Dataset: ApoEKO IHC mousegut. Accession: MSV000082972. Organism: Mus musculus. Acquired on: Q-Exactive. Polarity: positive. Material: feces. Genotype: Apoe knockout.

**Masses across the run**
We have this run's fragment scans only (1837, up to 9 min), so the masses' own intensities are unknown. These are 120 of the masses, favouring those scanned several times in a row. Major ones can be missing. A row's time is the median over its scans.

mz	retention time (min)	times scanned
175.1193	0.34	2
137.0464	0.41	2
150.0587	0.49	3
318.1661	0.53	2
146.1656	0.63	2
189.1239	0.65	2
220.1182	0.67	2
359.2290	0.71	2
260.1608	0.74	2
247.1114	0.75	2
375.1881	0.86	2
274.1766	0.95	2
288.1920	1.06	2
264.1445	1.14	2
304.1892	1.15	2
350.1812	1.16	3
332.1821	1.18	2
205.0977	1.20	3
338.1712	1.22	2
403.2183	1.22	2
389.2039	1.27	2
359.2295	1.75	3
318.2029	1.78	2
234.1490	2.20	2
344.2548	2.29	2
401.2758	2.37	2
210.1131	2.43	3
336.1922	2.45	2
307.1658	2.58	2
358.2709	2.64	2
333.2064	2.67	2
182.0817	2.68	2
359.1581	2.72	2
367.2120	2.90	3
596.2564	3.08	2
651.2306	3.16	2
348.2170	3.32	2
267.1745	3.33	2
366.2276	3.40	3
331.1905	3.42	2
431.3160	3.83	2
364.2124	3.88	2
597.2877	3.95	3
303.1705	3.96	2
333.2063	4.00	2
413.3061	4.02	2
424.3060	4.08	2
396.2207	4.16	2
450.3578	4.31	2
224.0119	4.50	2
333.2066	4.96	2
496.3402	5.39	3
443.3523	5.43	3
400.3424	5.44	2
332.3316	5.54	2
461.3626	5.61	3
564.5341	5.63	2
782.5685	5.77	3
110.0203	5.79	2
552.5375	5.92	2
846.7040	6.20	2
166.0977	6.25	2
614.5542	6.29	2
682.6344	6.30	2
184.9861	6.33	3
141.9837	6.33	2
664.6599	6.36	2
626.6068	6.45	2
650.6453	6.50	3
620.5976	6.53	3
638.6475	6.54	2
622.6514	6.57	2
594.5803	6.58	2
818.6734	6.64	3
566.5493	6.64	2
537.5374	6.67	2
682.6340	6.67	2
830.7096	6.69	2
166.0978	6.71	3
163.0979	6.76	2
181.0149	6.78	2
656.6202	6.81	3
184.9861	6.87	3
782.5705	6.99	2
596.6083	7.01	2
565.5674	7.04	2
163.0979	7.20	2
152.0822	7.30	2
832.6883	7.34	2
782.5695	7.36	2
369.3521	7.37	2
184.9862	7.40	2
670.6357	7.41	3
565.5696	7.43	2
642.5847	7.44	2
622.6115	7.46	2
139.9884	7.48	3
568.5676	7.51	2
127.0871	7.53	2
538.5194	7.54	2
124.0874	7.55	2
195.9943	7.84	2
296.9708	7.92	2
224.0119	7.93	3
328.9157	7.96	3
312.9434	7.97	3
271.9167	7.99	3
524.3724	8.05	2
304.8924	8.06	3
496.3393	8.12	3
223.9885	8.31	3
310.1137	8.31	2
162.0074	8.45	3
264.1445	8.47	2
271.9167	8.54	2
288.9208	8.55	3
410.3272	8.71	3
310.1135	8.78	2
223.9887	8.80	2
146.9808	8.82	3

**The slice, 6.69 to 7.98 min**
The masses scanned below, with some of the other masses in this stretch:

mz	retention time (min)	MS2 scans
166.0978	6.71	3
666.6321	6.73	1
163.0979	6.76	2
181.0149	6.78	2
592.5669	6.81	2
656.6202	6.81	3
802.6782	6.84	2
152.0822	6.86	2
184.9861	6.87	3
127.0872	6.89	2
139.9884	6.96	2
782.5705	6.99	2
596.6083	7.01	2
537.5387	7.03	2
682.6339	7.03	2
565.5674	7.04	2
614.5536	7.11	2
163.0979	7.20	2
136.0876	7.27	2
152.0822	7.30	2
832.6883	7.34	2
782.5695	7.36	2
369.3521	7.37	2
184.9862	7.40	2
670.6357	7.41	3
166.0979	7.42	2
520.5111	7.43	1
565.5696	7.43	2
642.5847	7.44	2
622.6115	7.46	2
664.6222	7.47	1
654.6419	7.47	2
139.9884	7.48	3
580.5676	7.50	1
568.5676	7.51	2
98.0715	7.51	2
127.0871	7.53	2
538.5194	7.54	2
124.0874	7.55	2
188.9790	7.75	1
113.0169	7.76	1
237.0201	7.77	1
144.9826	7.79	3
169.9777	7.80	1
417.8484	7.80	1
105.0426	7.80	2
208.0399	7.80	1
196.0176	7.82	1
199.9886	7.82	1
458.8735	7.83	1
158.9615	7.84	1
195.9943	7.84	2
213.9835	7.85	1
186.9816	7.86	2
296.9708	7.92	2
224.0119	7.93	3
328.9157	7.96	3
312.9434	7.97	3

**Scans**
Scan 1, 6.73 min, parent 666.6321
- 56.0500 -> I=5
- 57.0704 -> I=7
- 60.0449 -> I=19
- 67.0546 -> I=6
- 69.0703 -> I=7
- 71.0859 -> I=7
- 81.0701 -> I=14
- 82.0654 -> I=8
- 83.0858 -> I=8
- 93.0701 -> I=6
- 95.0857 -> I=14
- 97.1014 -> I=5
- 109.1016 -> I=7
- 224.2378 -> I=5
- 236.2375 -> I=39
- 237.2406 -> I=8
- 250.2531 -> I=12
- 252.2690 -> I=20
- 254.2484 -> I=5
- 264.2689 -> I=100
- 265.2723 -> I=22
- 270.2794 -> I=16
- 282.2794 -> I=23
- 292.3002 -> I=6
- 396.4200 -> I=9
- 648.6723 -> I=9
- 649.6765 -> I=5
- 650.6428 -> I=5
Fragments with one fitting formula: 109.1016 C8H13+, 97.1014 C7H13+, 95.0857 C7H11+, 93.0701 C7H9+, 83.0858 C6H11+, 82.0654 C5H8N+, 81.0701 C6H9+, 71.0859 C5H11+, 69.0703 C5H9+, 67.0546 C5H7+, 60.0449 C2H6NO+, 57.0704 C4H9+. Candidate ion formulas, none certain: C42H85NO2P+, score 0.17. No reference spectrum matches.

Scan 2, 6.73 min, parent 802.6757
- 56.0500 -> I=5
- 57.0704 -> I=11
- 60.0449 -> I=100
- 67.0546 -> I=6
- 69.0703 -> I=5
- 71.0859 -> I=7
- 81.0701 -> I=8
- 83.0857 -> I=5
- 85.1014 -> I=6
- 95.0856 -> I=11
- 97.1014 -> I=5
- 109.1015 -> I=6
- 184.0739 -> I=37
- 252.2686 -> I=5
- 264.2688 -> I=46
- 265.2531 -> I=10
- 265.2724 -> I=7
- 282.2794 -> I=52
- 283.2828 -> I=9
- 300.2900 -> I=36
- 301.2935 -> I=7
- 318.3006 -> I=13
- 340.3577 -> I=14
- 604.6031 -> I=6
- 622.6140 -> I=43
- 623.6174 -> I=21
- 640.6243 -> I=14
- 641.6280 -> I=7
Losses from the precursor: C6H10O5 to 640.6243, C6H12O6 to 622.6140. Fragments with one fitting formula: 109.1015 C8H13+, 97.1014 C7H13+, 95.0856 C7H11+, 85.1014 C6H13+, 83.0857 C6H11+, 81.0701 C6H9+, 71.0859 C5H11+, 69.0703 C5H9+, 67.0546 C5H7+, 60.0449 C2H6NO+, 57.0704 C4H9+, 56.0500 C3H6N+. Formula: undetermined. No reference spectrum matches.

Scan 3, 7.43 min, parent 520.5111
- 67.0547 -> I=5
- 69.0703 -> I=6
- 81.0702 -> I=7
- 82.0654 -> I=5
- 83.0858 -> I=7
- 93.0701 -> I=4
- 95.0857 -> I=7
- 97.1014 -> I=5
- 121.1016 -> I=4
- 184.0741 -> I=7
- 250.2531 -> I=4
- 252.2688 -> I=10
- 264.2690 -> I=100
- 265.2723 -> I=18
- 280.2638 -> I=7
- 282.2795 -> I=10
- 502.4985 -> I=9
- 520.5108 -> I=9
Lipid: Cer 18:1;O2/16:0 (C34H67NO3, [M+H-H2O]+).
Peak assignments:
- 67.0547 C5H7+
- 69.0703 C5H9+
- 81.0702 C6H9+
- 82.0654 C5H8N+
- 83.0858 C6H11+
- 93.0701 C7H9+
- 95.0857 C7H11+
- 97.1014 C7H13+
- 121.1016 C9H13+
- 250.2531 C17H32N+
- 252.2688 C17H34N+
- 264.2690 C18H34N+
- 280.2638 C18H34NO+
- 282.2795 C18H36NO+
- 502.4985 C34H64NO+ (loss of H2O)
- 520.5108 precursor

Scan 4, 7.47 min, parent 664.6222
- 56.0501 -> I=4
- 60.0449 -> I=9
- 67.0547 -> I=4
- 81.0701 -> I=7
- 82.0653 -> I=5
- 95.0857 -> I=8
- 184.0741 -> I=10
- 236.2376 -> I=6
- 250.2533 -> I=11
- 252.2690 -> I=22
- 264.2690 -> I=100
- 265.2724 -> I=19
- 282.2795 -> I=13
Likely formula C42H81NO4 ([M+H]+, ion C42H82NO4+). Confidence 0.96.
Peak assignments:
- 56.0501 C3H6N+
- 60.0449 C2H6NO+
- 67.0547 C5H7+
- 81.0701 C6H9+
- 82.0653 C5H8N+
- 95.0857 C7H11+
- 236.2376 C16H30N+
- 250.2533 C17H32N+
- 252.2690 C17H34N+
- 264.2690 C18H34N+
- 282.2795 C18H36NO+

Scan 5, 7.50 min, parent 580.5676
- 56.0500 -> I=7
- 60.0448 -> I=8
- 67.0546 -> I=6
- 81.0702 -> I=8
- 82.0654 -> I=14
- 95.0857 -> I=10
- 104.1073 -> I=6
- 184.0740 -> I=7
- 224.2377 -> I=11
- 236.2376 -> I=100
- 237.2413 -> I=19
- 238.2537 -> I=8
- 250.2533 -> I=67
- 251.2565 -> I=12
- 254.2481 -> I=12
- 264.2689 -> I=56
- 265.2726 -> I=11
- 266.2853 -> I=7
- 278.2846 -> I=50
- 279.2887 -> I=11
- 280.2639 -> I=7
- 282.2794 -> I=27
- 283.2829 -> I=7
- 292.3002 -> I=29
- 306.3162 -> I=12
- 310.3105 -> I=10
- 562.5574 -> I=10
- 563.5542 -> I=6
Lipid: Cer 37:1;O2 (C37H73NO3, [M+H]+).
Peak assignments:
- 56.0500 C3H6N+
- 60.0448 C2H6NO+
- 67.0546 C5H7+
- 81.0702 C6H9+
- 82.0654 C5H8N+
- 95.0857 C7H11+
- 224.2377 C15H30N+
- 236.2376 C16H30N+
- 238.2537 C16H32N+
- 250.2533 C17H32N+
- 254.2481 C16H32NO+
- 264.2689 C18H34N+
- 266.2853 C18H36N+
- 278.2846 C19H36N+
- 280.2639 C18H34NO+
- 282.2794 C18H36NO+
- 292.3002 C20H38N+
- 306.3162 C21H40N+
- 310.3105 C20H40NO+
- 562.5574 C37H72NO2+ (loss of H2O)

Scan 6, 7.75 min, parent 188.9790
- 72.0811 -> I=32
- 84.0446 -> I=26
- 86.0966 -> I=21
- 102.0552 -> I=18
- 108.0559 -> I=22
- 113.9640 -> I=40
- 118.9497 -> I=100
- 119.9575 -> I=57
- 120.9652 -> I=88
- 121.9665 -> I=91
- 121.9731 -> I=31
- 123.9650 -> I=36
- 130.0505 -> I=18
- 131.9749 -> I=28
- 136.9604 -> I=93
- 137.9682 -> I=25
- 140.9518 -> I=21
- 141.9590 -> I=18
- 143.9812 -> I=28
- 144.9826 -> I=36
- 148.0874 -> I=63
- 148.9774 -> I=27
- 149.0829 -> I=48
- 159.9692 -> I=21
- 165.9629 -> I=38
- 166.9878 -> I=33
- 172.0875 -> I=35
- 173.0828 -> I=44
Likely inorganic or metal-containing ion. Confidence 0.65.

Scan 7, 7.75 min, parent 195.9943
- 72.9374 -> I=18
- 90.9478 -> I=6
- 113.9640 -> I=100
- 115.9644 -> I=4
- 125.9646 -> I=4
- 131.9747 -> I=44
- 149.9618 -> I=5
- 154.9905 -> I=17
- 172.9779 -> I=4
Likely inorganic or metal-containing ion. Confidence 0.80.

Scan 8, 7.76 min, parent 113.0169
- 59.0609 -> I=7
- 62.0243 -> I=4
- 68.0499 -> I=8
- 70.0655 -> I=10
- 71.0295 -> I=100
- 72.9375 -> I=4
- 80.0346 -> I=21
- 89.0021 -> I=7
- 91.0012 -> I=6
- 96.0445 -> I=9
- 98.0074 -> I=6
Formula: undetermined. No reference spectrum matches.

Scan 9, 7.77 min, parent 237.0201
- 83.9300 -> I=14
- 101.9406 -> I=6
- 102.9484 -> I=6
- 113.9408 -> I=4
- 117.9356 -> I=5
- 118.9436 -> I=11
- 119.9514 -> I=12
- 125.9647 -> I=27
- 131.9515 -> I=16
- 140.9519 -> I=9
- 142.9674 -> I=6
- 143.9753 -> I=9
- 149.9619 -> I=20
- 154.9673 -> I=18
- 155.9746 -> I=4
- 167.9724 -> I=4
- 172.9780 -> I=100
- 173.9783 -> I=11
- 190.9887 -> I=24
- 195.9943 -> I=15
Likely inorganic or metal-containing ion. Confidence 0.80.

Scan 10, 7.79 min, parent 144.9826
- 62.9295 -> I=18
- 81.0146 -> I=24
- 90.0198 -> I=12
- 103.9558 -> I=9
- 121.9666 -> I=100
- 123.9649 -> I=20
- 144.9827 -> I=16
Likely inorganic or metal-containing ion. Confidence 0.80.

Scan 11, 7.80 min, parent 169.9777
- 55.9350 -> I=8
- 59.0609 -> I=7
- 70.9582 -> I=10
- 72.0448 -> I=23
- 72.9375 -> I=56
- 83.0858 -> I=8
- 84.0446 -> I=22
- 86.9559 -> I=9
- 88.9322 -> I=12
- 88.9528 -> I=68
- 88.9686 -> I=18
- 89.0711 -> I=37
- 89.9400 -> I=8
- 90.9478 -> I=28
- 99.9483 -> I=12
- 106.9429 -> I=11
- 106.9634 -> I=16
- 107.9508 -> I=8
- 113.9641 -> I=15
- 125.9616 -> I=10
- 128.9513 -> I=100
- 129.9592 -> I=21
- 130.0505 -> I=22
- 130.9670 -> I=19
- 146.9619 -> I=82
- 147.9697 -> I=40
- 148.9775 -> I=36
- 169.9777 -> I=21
Likely inorganic or metal-containing ion. Confidence 0.80.

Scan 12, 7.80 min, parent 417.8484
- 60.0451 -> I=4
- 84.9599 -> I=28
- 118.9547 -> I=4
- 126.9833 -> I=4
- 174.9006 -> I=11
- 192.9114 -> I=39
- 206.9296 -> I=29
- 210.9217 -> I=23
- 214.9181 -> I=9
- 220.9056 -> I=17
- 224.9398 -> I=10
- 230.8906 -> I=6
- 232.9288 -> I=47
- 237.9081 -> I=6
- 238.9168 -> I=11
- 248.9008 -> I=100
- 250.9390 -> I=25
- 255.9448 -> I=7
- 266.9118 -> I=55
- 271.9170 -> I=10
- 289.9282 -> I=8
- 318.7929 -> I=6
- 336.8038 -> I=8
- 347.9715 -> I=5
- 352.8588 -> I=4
Likely inorganic or metal-containing ion. Confidence 0.80.

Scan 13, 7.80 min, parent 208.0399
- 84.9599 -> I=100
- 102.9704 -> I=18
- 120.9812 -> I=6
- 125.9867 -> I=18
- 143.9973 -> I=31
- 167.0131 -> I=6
Reads as calcium adduct ion (CaC7H10N3O2+). Confidence 0.80.

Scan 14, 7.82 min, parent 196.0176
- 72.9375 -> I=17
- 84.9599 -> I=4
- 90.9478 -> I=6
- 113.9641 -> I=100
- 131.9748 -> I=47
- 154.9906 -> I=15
Likely inorganic or metal-containing ion. Confidence 0.80.

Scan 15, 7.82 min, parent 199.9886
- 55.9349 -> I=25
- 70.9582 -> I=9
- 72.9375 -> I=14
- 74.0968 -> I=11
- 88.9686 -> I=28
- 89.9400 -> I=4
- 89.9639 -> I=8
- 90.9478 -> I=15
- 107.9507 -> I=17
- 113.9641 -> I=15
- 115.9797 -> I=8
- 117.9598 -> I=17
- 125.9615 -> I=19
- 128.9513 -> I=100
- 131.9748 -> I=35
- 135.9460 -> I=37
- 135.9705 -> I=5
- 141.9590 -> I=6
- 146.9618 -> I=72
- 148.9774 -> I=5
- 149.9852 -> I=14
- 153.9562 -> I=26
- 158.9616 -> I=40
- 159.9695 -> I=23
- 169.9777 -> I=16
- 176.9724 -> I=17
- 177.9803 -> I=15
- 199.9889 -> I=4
Likely inorganic or metal-containing ion. Confidence 0.80.

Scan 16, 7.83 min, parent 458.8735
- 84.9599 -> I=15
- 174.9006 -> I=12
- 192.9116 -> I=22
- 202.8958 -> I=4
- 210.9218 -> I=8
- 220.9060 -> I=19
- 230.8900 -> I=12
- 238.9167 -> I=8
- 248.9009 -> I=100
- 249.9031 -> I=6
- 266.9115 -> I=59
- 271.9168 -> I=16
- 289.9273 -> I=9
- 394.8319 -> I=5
Likely inorganic or metal-containing ion. Confidence 0.80.

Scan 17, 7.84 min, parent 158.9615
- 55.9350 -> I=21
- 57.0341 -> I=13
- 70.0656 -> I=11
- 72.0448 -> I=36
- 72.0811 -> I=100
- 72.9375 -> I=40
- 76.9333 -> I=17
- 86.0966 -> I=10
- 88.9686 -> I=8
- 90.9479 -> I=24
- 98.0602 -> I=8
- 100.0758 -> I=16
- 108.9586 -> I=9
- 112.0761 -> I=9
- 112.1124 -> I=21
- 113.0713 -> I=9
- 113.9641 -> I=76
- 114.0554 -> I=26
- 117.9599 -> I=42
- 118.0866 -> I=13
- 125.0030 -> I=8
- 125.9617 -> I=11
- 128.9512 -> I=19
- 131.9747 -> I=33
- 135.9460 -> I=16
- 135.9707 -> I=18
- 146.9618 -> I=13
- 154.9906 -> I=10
Likely salt cluster ion. A better scan would help confirm this. Confidence 0.78.

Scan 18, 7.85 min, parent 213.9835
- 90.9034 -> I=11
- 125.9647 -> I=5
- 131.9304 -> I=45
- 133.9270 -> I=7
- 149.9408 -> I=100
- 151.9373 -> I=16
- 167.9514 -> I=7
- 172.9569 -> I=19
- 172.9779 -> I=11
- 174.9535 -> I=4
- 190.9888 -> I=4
Likely inorganic or metal-containing ion. Confidence 0.80.

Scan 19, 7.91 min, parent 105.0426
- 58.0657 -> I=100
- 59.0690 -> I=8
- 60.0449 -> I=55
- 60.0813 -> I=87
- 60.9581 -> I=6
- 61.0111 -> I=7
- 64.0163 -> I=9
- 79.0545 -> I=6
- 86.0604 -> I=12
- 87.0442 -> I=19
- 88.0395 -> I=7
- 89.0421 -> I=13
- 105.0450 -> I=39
Ion formula C4H6N2Na+; adduct and structure open. This ion alone may not settle the call.

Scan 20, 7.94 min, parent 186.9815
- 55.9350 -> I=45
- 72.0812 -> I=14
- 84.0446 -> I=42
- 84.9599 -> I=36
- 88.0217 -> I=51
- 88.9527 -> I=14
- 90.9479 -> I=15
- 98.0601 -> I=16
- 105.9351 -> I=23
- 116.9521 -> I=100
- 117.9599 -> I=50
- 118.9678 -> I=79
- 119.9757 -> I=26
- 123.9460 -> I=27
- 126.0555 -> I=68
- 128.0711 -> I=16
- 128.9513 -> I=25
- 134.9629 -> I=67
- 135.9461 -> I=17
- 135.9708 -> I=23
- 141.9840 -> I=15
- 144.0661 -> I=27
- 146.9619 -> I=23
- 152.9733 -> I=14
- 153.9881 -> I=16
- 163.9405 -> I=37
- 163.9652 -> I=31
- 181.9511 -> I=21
Likely inorganic or metal-containing ion. Confidence 0.80.

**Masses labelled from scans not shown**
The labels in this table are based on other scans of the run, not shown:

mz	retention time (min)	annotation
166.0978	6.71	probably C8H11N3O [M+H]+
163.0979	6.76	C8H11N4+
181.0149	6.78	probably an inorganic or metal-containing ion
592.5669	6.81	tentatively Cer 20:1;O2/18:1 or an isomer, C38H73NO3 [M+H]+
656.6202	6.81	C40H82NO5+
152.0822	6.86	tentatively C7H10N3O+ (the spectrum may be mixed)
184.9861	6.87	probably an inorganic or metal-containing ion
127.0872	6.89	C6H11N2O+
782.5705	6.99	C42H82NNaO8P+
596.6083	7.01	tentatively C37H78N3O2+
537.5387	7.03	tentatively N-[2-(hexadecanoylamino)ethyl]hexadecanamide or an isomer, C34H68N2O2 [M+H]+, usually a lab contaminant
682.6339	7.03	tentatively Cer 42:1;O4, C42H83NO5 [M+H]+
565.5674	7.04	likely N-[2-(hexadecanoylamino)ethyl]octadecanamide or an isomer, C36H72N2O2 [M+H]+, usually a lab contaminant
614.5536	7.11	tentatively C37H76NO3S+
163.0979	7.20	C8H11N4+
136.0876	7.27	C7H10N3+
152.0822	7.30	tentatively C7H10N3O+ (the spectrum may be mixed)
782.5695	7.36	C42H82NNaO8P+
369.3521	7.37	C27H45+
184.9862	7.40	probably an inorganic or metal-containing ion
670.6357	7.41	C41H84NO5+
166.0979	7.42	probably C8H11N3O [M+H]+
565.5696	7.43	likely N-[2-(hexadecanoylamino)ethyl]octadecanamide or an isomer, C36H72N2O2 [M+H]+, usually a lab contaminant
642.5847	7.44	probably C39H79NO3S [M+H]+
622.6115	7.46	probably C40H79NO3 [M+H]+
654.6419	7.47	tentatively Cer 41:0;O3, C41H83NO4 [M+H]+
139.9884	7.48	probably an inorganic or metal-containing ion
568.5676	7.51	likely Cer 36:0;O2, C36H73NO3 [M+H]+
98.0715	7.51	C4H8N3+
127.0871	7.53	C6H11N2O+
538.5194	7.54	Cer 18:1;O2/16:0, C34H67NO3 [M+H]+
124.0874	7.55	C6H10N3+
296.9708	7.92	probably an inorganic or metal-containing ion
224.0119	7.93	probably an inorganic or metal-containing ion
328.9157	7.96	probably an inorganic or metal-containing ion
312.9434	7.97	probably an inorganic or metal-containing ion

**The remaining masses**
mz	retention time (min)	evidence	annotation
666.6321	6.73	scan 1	unlabelled
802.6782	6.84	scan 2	unlabelled
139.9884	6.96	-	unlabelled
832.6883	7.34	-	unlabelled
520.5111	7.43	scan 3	Cer 18:1;O2/16:0, C34H67NO3 [M+H-H2O]+
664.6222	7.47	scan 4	probably C42H81NO4 [M+H]+
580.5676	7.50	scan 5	Cer 37:1;O2, C37H73NO3 [M+H]+
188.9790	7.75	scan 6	probably an inorganic or metal-containing ion
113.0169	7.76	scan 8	unlabelled
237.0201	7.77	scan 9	probably an inorganic or metal-containing ion
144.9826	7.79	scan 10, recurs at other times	probably an inorganic or metal-containing ion (perhaps background, or a peak's tail)
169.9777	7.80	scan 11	probably an inorganic or metal-containing ion
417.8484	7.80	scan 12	probably an inorganic or metal-containing ion
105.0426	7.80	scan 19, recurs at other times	probably C4H6N2Na+ (perhaps background, or a peak's tail)
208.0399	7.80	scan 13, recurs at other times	probably a calcium adduct ion (perhaps background, or a peak's tail)
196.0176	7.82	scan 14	probably an inorganic or metal-containing ion
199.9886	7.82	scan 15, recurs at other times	probably an inorganic or metal-containing ion (perhaps background, or a peak's tail)
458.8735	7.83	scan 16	probably an inorganic or metal-containing ion
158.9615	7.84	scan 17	probably a salt cluster ion
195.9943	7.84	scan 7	probably an inorganic or metal-containing ion
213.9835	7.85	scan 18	probably an inorganic or metal-containing ion
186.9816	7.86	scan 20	probably an inorganic or metal-containing ion